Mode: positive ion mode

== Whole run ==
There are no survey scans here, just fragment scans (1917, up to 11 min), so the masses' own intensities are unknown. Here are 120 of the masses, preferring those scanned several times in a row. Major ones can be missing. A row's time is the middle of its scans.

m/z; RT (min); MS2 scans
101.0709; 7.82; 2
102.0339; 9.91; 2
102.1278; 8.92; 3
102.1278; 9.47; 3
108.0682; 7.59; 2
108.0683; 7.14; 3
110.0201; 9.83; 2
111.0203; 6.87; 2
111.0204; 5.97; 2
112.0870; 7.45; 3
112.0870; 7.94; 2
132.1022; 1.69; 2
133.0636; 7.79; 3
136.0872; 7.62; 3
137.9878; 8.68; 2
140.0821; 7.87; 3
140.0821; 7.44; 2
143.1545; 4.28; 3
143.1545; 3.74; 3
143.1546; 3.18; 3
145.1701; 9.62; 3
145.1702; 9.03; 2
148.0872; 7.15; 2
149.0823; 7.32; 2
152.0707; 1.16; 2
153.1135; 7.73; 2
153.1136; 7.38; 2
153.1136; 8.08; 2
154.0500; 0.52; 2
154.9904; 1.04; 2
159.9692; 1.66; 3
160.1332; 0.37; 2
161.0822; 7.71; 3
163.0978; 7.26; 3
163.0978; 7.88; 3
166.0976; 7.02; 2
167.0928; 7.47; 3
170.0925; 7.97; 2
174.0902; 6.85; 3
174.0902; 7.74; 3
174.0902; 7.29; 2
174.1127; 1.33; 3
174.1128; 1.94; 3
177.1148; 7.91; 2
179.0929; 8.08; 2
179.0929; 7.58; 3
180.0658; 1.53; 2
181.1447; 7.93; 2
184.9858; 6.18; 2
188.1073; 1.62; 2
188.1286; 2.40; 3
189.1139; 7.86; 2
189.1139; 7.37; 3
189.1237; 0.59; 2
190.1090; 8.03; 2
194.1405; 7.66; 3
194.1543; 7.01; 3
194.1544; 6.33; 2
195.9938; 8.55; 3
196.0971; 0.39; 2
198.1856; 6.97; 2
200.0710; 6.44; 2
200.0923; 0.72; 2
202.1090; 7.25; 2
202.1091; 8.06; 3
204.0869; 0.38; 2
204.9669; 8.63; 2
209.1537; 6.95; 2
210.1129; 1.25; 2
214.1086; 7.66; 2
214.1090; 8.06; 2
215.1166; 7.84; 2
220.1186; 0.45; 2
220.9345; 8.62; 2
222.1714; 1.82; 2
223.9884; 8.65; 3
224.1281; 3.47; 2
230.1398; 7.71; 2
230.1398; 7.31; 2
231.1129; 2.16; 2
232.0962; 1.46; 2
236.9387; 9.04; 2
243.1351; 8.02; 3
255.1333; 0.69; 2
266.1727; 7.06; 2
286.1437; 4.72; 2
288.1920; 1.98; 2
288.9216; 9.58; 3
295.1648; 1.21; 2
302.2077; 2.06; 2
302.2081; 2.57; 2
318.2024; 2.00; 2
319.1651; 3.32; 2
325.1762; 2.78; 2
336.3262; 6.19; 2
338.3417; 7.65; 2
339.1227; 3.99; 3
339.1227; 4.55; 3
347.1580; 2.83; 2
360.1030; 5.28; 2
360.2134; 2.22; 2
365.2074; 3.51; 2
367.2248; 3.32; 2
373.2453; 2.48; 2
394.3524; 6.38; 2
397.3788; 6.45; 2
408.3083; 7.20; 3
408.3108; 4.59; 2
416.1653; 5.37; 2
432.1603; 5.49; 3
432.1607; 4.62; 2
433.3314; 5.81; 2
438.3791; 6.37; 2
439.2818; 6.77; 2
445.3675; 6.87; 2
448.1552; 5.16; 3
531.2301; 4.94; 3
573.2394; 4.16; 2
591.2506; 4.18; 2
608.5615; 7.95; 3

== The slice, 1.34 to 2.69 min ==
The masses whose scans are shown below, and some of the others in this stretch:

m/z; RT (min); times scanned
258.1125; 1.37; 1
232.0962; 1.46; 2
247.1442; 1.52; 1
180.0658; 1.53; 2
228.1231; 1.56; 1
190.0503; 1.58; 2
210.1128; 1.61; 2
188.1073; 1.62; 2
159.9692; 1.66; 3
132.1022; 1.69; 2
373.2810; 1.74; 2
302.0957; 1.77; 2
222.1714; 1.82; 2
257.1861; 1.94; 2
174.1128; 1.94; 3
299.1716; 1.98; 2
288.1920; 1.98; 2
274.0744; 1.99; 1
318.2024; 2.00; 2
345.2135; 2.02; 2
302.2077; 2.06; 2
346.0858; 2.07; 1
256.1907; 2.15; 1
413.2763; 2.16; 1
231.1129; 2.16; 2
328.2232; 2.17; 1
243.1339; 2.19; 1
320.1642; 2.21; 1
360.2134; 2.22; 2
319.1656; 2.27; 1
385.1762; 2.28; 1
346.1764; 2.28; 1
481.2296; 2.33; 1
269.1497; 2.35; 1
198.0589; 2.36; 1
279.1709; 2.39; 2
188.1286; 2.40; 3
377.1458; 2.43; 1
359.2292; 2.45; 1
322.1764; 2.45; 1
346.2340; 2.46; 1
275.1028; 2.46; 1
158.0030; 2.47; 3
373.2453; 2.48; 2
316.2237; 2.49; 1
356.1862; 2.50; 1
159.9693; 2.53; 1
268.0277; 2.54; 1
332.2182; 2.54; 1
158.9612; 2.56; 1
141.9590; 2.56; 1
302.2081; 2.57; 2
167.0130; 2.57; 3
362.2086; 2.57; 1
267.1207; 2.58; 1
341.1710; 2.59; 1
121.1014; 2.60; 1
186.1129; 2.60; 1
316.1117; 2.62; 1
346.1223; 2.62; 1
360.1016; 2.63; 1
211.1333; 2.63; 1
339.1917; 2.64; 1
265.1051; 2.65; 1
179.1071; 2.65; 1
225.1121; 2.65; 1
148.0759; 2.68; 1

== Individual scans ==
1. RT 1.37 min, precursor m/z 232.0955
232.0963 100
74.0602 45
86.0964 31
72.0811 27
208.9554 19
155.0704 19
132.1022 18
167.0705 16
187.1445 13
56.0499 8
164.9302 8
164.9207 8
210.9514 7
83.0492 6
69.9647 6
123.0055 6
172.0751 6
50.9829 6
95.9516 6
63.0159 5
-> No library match. No confident formula. Mass differences fit C2H4O2 to 172.0751. Low-mass fragments fit 167.0705 C9H11O3+, 155.0704 C8H11O3+, 86.0964 C5H12N+, 83.0492 C5H7O+, 74.0602 C3H8NO+, 72.0811 C4H10N+, 56.0499 C3H6N+.

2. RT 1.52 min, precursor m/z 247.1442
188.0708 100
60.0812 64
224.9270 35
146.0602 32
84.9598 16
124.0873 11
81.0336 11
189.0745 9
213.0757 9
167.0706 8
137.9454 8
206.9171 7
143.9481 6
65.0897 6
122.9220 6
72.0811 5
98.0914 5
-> Tentatively Hypaphorine, C[N+](C)(C)C(Cc1c[nH]c2ccccc12)C(=O)O (C14H19N2O2, [M]+). This scan alone may not settle the call.
Candidates for C14H19N2O2 [M]+, with the chance of each: 60% Hypaphorine, C[N+](C)(C)C(Cc1c[nH]c2ccccc12)C(=O)O; 40% none of these
Peaks: 188.0708: C11H10NO2+; 146.0602: C9H8NO+; 81.0336: C5H5O+; 72.0811: C4H10N+; 60.0812: C3H10N+

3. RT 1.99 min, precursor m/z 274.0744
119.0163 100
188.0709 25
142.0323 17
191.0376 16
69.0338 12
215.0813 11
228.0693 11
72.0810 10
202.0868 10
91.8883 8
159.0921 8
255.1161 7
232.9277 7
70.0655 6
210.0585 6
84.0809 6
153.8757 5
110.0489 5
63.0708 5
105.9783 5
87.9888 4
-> Best ion formula, uncertain: C11H16NO5S+.
Peaks: 228.0693: C10H14NO3S+; 210.0585: C10H12NO2S+; 191.0376: C7H11O4S+; 188.0709: C11H10NO2+; 142.0323: C6H8NOS+; 119.0163: C4H7O2S+; 84.0809: C5H10N+; 72.0810: C4H10N+; 70.0655: C4H8N+; 69.0338: C4H5O+

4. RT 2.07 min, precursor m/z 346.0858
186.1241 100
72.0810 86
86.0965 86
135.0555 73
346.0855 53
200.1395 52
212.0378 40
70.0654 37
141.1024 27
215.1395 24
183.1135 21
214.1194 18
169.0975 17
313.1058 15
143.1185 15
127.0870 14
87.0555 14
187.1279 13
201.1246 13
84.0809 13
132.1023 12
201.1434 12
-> Likely formula C16H15N3O4S ([M+H]+, ion C16H16N3O4S+).

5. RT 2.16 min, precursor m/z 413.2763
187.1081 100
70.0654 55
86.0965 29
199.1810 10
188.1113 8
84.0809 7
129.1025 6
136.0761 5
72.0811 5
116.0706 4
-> Tentatively CCC(C)C(NC(=O)C(N)CC(C)C)C(=O)N1CCCC1C(=O)NC(C)C(=O)O or a related isomer (C20H36N4O5, [M+H]+). Class: Polypeptides.
Candidates for C20H36N4O5 [M+H]+, with the chance of each: 18% CCC(C)C(NC(=O)C(N)CC(C)C)C(=O)N1CCCC1C(=O)NC(C)C(=O)O; 6% CCC(C)C(N)C(=O)NC(C(=O)N1CCCC1C(=O)NC(C)C(=O)O)C(C)CC (in silico); 76% none of these
Peaks: 199.1810: C11H23N2O+; 187.1081: C8H15N2O3+; 136.0761: C8H10NO+; 129.1025: C6H13N2O+; 86.0965: C5H12N+; 84.0809: C5H10N+; 72.0811: C4H10N+; 70.0654: C4H8N+

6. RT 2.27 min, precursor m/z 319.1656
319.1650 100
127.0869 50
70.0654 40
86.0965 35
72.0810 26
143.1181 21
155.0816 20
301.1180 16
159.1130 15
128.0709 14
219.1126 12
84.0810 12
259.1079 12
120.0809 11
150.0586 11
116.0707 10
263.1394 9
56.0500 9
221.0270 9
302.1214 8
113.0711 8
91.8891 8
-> Best ion formula, uncertain: C17H23N2O4+. This scan alone may not settle the call.
Peaks: 319.1650: precursor; 263.1394: C14H19N2O3+; 259.1079: C14H15N2O3+; 219.1126: C12H15N2O2+; 159.1130: C7H15N2O2+; 155.0816: C7H11N2O2+; 143.1181: C7H15N2O+; 128.0709: C6H10NO2+; 127.0869: C6H11N2O+; 120.0809: C8H10N+; 116.0707: C5H10NO2+; 113.0711: C5H9N2O+; 86.0965: C5H12N+; 84.0810: C5H10N+; 72.0810: C4H10N+; 70.0654: C4H8N+; 56.0500: C3H6N+

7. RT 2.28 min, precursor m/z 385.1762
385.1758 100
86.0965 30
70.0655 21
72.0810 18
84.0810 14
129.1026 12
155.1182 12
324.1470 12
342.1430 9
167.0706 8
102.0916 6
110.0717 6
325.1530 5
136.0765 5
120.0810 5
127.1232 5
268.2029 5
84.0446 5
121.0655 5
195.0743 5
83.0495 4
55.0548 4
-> Likely formula C21H24N2O5 ([M+H]+, ion C21H25N2O5+). This scan alone may not settle the call.
Candidates for C21H21NO5 [M+NH4]+, with the chance of each: 11% (4-oxo-3-phenoxychromen-7-yl) 2-amino-3-methylpentanoate, CCC(C)C(N)C(=O)Oc1ccc2c(=O)c(Oc3ccccc3)coc2c1; 89% none of these
Peaks: 385.1758: precursor; 324.1470: C19H20N2O3+•; 167.0706: C9H11O3+; 155.1182: C8H15N2O+; 136.0765: C8H10NO+; 129.1026: C6H13N2O+; 127.1232: C7H15N2+; 121.0655: C8H9O+; 120.0810: C8H10N+; 102.0916: C5H12NO+; 86.0965: C5H12N+; 84.0810: C5H10N+; 84.0446: C4H6NO+; 83.0495: C5H7O+; 72.0810: C4H10N+; 70.0655: C4H8N+; 55.0548: C4H7+

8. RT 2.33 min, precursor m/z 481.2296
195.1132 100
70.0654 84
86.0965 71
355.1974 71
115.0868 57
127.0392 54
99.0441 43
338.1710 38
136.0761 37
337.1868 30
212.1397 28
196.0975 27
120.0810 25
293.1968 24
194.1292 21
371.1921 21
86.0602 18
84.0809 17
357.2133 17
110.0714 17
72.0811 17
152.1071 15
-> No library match. Formula candidates: C22H33N4O8+, score 0.19. Low-mass fragments fit 152.1071 C9H14NO+, 136.0761 C8H10NO+, 127.0392 C6H7O3+, 120.0810 C8H10N+, 115.0868 C5H11N2O+, 110.0714 C5H8N3+, 99.0441 C5H7O2+, 86.0965 C5H12N+, 86.0602 C4H8NO+, 84.0809 C5H10N+, 72.0811 C4H10N+, 70.0654 C4H8N+.

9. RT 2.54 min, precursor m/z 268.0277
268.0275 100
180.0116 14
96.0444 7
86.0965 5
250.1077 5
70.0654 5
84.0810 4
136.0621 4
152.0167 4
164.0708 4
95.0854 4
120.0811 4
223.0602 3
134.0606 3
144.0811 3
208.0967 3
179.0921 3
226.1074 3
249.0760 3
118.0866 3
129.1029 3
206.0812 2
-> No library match. No confident formula. Low-mass fragments fit 144.0811 C10H10N+, 96.0444 C5H6NO+.

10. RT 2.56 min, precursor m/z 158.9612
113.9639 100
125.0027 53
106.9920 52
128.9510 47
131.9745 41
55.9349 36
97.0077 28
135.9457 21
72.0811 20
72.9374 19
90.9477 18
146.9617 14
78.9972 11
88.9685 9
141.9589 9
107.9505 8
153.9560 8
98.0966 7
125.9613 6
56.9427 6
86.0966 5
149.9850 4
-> Reads as inorganic or metal-containing ion.

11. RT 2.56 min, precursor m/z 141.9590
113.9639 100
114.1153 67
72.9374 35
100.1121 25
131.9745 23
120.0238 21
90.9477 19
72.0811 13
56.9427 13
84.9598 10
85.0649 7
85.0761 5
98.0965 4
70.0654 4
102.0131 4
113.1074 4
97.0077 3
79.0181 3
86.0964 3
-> Reads as inorganic or metal-containing ion.

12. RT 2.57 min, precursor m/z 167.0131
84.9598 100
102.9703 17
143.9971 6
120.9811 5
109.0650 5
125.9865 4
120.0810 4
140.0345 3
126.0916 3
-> Reads as inorganic or metal-containing ion.

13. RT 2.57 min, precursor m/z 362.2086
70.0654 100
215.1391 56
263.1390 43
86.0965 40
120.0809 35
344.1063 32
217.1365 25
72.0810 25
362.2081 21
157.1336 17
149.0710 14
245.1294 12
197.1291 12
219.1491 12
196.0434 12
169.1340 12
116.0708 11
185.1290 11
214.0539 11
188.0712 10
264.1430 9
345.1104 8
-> Likely formula C19H27N3O4 ([M+H]+, ion C19H28N3O4+).
Candidates for C19H27N3O4 [M+H]+, with the chance of each: 9% Pro-Phe-Val, CC(C)C(NC(=O)C(Cc1ccccc1)NC(=O)C1CCCN1)C(=O)O; 3% Phe-Pro-Val, CC(C)C(NC(=O)C1CCCN1C(=O)C(N)Cc1ccccc1)C(=O)O; 88% none of these
Peaks: 362.2081: precursor; 263.1390: C14H19N2O3+; 245.1294: C14H17N2O2+; 219.1491: C13H19N2O+; 215.1391: C10H19N2O3+; 197.1291: C10H17N2O2+; 188.0712: C11H10NO2+; 185.1290: C9H17N2O2+; 169.1340: C9H17N2O+; 157.1336: C8H17N2O+; 149.0710: C8H9N2O+; 120.0809: C8H10N+; 116.0708: C5H10NO2+; 86.0965: C5H12N+; 72.0810: C4H10N+; 70.0654: C4H8N+

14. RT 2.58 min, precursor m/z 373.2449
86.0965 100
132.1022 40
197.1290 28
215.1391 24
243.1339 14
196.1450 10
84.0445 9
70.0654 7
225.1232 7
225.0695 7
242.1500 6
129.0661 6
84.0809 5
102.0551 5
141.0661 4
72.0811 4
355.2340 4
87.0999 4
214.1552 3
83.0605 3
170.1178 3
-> Tentatively Gln-Leu-Ile, CCC(C)C(NC(=O)C(CC(C)C)NC(=O)C(N)CCC(N)=O)C(=O)O or a related isomer (C17H32N4O5, [M+H]+). Class: Carboxylic acids and derivatives.
Peaks: 243.1339: C11H19N2O4+; 242.1500: C11H20N3O3+; 225.1232: C11H17N2O3+; 215.1391: C10H19N2O3+; 197.1290: C10H17N2O2+; 196.1450: C10H18N3O+; 141.0661: C6H9N2O2+; 132.1022: C6H14NO2+; 129.0661: C5H9N2O2+; 102.0551: C4H8NO2+; 86.0965: C5H12N+; 84.0809: C5H10N+; 84.0445: C4H6NO+; 70.0654: C4H8N+

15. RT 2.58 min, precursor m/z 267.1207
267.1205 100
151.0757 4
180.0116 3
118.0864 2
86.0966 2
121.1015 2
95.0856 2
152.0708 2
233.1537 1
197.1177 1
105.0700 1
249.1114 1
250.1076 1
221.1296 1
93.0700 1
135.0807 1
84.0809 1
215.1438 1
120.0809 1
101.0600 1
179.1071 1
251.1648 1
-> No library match. No confident formula. Mass differences fit H2O to 249.1114. Low-mass fragments fit 121.1015 C9H13+, 120.0809 C8H10N+, 118.0864 C5H12NO2+, 105.0700 C8H9+, 101.0600 C5H9O2+, 95.0856 C7H11+, 93.0700 C7H9+, 86.0966 C5H12N+, 84.0809 C5H10N+.

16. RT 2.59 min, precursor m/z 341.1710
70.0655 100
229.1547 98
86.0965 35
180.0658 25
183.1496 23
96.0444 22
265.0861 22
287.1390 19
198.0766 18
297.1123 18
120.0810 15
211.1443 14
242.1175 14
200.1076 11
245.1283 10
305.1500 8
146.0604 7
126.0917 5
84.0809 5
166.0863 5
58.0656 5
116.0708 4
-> Composition C16H25N2O6+; not identified further. This scan alone may not settle the call.
Peaks: 305.1500: C16H21N2O4+; 287.1390: C16H19N2O3+; 245.1283: C14H17N2O2+; 242.1175: C15H16NO2+; 229.1547: C11H21N2O3+; 211.1443: C11H19N2O2+; 200.1076: C13H14NO+; 198.0766: C9H12NO4+; 183.1496: C10H19N2O+; 180.0658: C9H10NO3+; 166.0863: C9H12NO2+; 146.0604: C9H8NO+; 126.0917: C7H12NO+; 120.0810: C8H10N+; 116.0708: C5H10NO2+; 96.0444: C5H6NO+; 86.0965: C5H12N+; 84.0809: C5H10N+; 70.0655: C4H8N+; 58.0656: C3H8N+

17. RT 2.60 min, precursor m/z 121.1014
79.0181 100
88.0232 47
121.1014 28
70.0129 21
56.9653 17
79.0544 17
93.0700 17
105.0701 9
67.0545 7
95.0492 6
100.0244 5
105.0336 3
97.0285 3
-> Composition C9H13+; not identified further. This scan alone may not settle the call. Much of the strong signal is not assigned to this ion.

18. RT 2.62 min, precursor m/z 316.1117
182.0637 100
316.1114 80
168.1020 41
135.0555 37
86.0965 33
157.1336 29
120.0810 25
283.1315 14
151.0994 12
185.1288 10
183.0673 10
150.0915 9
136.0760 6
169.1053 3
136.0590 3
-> [M+H]+ of C16H17N3O2S, probably 5-O-Desmethyl Omeprazole Sulfide, COc1c(C)cnc(CSc2nc3ccc(O)cc3[nH]2)c1C. Class: Benzimidazoles.
Candidates for C16H17N3O2S [M+H]+, with the chance of each: 77% 5-O-Desmethyl Omeprazole Sulfide, COc1c(C)cnc(CSc2nc3ccc(O)cc3[nH]2)c1C; 23% none of these
Peaks: 316.1114: precursor; 283.1315: C16H17N3O2+•; 182.0637: C9H12NOS+; 168.1020: C9H14NO2+; 151.0994: C9H13NO+•; 150.0915: C9H12NO+; 136.0760: C8H10NO+; 135.0555: C7H7N2O+; 120.0810: C8H10N+; 86.0965: C5H12N+

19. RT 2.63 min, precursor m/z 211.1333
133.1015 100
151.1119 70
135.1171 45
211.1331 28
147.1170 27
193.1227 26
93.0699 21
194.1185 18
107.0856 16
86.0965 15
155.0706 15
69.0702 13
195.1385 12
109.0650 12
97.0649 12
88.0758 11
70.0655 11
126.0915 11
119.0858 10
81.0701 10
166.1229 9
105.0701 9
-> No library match. No confident formula. Mass differences fit H2O to 193.1227, C4H8 to 155.0706, C2H4O2 to 151.1119, CH2O2 + H2O to 147.1170. Low-mass fragments fit 166.1229 C10H16NO+, 155.0706 C8H11O3+, 151.1119 C10H15O+, 147.1170 C11H15+, 135.1171 C10H15+, 133.1015 C10H13+, 119.0858 C9H11+, 109.0650 C7H9O+, 107.0856 C8H11+, 105.0701 C8H9+, 97.0649 C6H9O+, 93.0699 C7H9+, 88.0758 C4H10NO+, 86.0965 C5H12N+, 81.0701 C6H9+, 69.0702 C5H9+.

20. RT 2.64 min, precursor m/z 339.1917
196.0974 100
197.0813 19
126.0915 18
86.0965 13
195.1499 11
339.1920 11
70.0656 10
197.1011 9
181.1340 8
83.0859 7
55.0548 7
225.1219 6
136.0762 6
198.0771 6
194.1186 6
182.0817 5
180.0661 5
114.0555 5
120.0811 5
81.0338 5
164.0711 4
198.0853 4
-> Best ion formula, uncertain: C17H27N2O5+. Another ion of the same compound would help confirm this.
Peaks: 339.1920: precursor; 198.0771: C9H12NO4+; 197.0813: C10H13O4+; 196.0974: C10H14NO3+; 195.1499: C11H19N2O+; 194.1186: C11H16NO2+; 182.0817: C9H12NO3+; 181.1340: C10H17N2O+; 180.0661: C9H10NO3+; 164.0711: C9H10NO2+; 136.0762: C8H10NO+; 126.0915: C7H12NO+; 120.0811: C8H10N+; 114.0555: C5H8NO2+; 86.0965: C5H12N+; 83.0859: C6H11+; 81.0338: C5H5O+; 70.0656: C4H8N+; 55.0548: C4H7+

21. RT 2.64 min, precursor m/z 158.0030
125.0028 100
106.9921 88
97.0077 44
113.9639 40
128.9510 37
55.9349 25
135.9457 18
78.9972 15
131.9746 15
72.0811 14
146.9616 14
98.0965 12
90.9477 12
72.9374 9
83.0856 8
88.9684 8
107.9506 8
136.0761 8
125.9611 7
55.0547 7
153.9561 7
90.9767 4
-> Reads as inorganic or metal-containing ion. This scan alone may not settle the call.

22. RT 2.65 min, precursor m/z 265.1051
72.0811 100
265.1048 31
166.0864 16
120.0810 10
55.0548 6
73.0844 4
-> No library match. No confident formula. Low-mass fragments fit 120.0810 C8H10N+, 72.0811 C4H10N+, 55.0548 C4H7+.

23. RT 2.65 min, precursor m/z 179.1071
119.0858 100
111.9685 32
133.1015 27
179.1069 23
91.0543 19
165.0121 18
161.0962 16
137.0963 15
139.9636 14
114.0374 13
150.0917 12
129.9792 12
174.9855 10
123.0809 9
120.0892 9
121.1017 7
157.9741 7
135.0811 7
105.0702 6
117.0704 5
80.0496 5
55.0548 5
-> Likely formula C11H14O2 ([M+H]+, ion C11H15O2+).
Peaks: 179.1069: precursor; 161.0962: C11H13O+; 137.0963: C9H13O+; 135.0811: C9H11O+; 133.1015: C10H13+; 123.0809: C8H11O+; 121.1017: C9H13+; 119.0858: C9H11+; 117.0704: C9H9+; 105.0702: C8H9+; 91.0543: C7H7+; 55.0548: C4H7+

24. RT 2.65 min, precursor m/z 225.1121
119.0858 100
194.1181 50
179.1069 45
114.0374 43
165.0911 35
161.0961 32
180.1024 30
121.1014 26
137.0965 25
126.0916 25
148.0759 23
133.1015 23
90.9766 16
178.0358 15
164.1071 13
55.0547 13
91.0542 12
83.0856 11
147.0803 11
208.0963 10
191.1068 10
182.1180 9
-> Likely formula C12H16O4 ([M+H]+, ion C12H17O4+).
Peaks: 179.1069: C11H15O2+; 165.0911: C10H13O2+; 161.0961: C11H13O+; 147.0803: C10H11O+; 137.0965: C9H13O+; 133.1015: C10H13+; 121.1014: C9H13+; 119.0858: C9H11+; 91.0542: C7H7+; 83.0856: C6H11+; 55.0547: C4H7+

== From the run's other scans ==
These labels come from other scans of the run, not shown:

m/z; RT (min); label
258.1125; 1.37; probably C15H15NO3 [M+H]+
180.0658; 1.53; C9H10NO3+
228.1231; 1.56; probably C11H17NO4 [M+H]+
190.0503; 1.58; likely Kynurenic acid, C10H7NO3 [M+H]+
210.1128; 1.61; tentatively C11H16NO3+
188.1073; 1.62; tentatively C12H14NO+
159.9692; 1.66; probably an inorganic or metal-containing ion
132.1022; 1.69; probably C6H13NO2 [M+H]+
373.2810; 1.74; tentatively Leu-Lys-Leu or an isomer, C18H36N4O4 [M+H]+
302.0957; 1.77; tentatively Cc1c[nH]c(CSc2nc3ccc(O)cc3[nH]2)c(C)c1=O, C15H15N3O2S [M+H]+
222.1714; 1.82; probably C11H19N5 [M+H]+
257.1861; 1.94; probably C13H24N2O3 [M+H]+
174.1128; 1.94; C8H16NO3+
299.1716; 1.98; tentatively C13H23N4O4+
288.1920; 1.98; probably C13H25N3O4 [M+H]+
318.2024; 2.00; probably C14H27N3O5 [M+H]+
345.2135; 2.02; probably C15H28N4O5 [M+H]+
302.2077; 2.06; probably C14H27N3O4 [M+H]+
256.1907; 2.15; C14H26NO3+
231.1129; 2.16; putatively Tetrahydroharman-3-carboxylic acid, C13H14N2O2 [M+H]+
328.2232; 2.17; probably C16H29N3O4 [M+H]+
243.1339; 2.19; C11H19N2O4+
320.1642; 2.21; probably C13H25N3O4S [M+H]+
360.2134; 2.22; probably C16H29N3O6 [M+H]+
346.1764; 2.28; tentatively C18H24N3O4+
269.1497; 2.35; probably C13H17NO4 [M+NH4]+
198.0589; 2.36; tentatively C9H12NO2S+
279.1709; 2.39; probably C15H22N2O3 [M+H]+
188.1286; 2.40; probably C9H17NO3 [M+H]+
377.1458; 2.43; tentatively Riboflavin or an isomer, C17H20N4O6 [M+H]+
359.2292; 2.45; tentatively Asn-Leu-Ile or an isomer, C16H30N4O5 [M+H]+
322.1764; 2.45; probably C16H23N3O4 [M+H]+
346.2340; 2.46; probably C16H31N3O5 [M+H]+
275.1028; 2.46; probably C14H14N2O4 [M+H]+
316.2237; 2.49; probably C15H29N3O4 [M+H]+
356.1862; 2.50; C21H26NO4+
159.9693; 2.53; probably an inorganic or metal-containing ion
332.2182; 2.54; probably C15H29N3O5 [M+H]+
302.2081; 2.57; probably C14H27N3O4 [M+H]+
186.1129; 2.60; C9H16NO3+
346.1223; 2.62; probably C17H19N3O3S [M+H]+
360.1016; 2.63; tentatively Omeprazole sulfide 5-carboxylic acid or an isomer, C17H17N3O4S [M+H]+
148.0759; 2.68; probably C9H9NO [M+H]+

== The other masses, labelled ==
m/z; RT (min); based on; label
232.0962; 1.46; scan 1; unknown
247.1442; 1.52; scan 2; tentatively Hypaphorine, C14H19N2O2 [M]+
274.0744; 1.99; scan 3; tentatively C11H16NO5S+
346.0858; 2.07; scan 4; probably C16H15N3O4S [M+H]+
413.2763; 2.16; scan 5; tentatively CCC(C)C(NC(=O)C(N)CC(C)C)C(=O)N1CCCC1C(=O)NC(C)C(=O)O or an isomer, C20H36N4O5 [M+H]+
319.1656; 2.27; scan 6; tentatively C17H23N2O4+
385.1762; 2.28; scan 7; probably C21H24N2O5 [M+H]+
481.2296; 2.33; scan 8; unknown
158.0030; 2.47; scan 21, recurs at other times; probably an inorganic or metal-containing ion (perhaps background, or a peak's tail)
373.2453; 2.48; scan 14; tentatively Gln-Leu-Ile or an isomer, C17H32N4O5 [M+H]+
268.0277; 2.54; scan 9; unknown
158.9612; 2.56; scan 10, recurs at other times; probably an inorganic or metal-containing ion (perhaps background, or a peak's tail)
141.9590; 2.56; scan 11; probably an inorganic or metal-containing ion
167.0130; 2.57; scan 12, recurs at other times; probably an inorganic or metal-containing ion (perhaps background, or a peak's tail)
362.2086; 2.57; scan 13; probably C19H27N3O4 [M+H]+
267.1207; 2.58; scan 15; unknown
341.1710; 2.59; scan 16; probably C16H25N2O6+
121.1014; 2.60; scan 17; probably C9H13+ (the spectrum may be mixed)
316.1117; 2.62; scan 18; likely 5-O-Desmethyl Omeprazole Sulfide, C16H17N3O2S [M+H]+
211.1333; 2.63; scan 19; unknown
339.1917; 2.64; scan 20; tentatively C17H27N2O5+
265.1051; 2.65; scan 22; unknown
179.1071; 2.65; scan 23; probably C11H14O2 [M+H]+
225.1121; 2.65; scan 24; probably C12H16O4 [M+H]+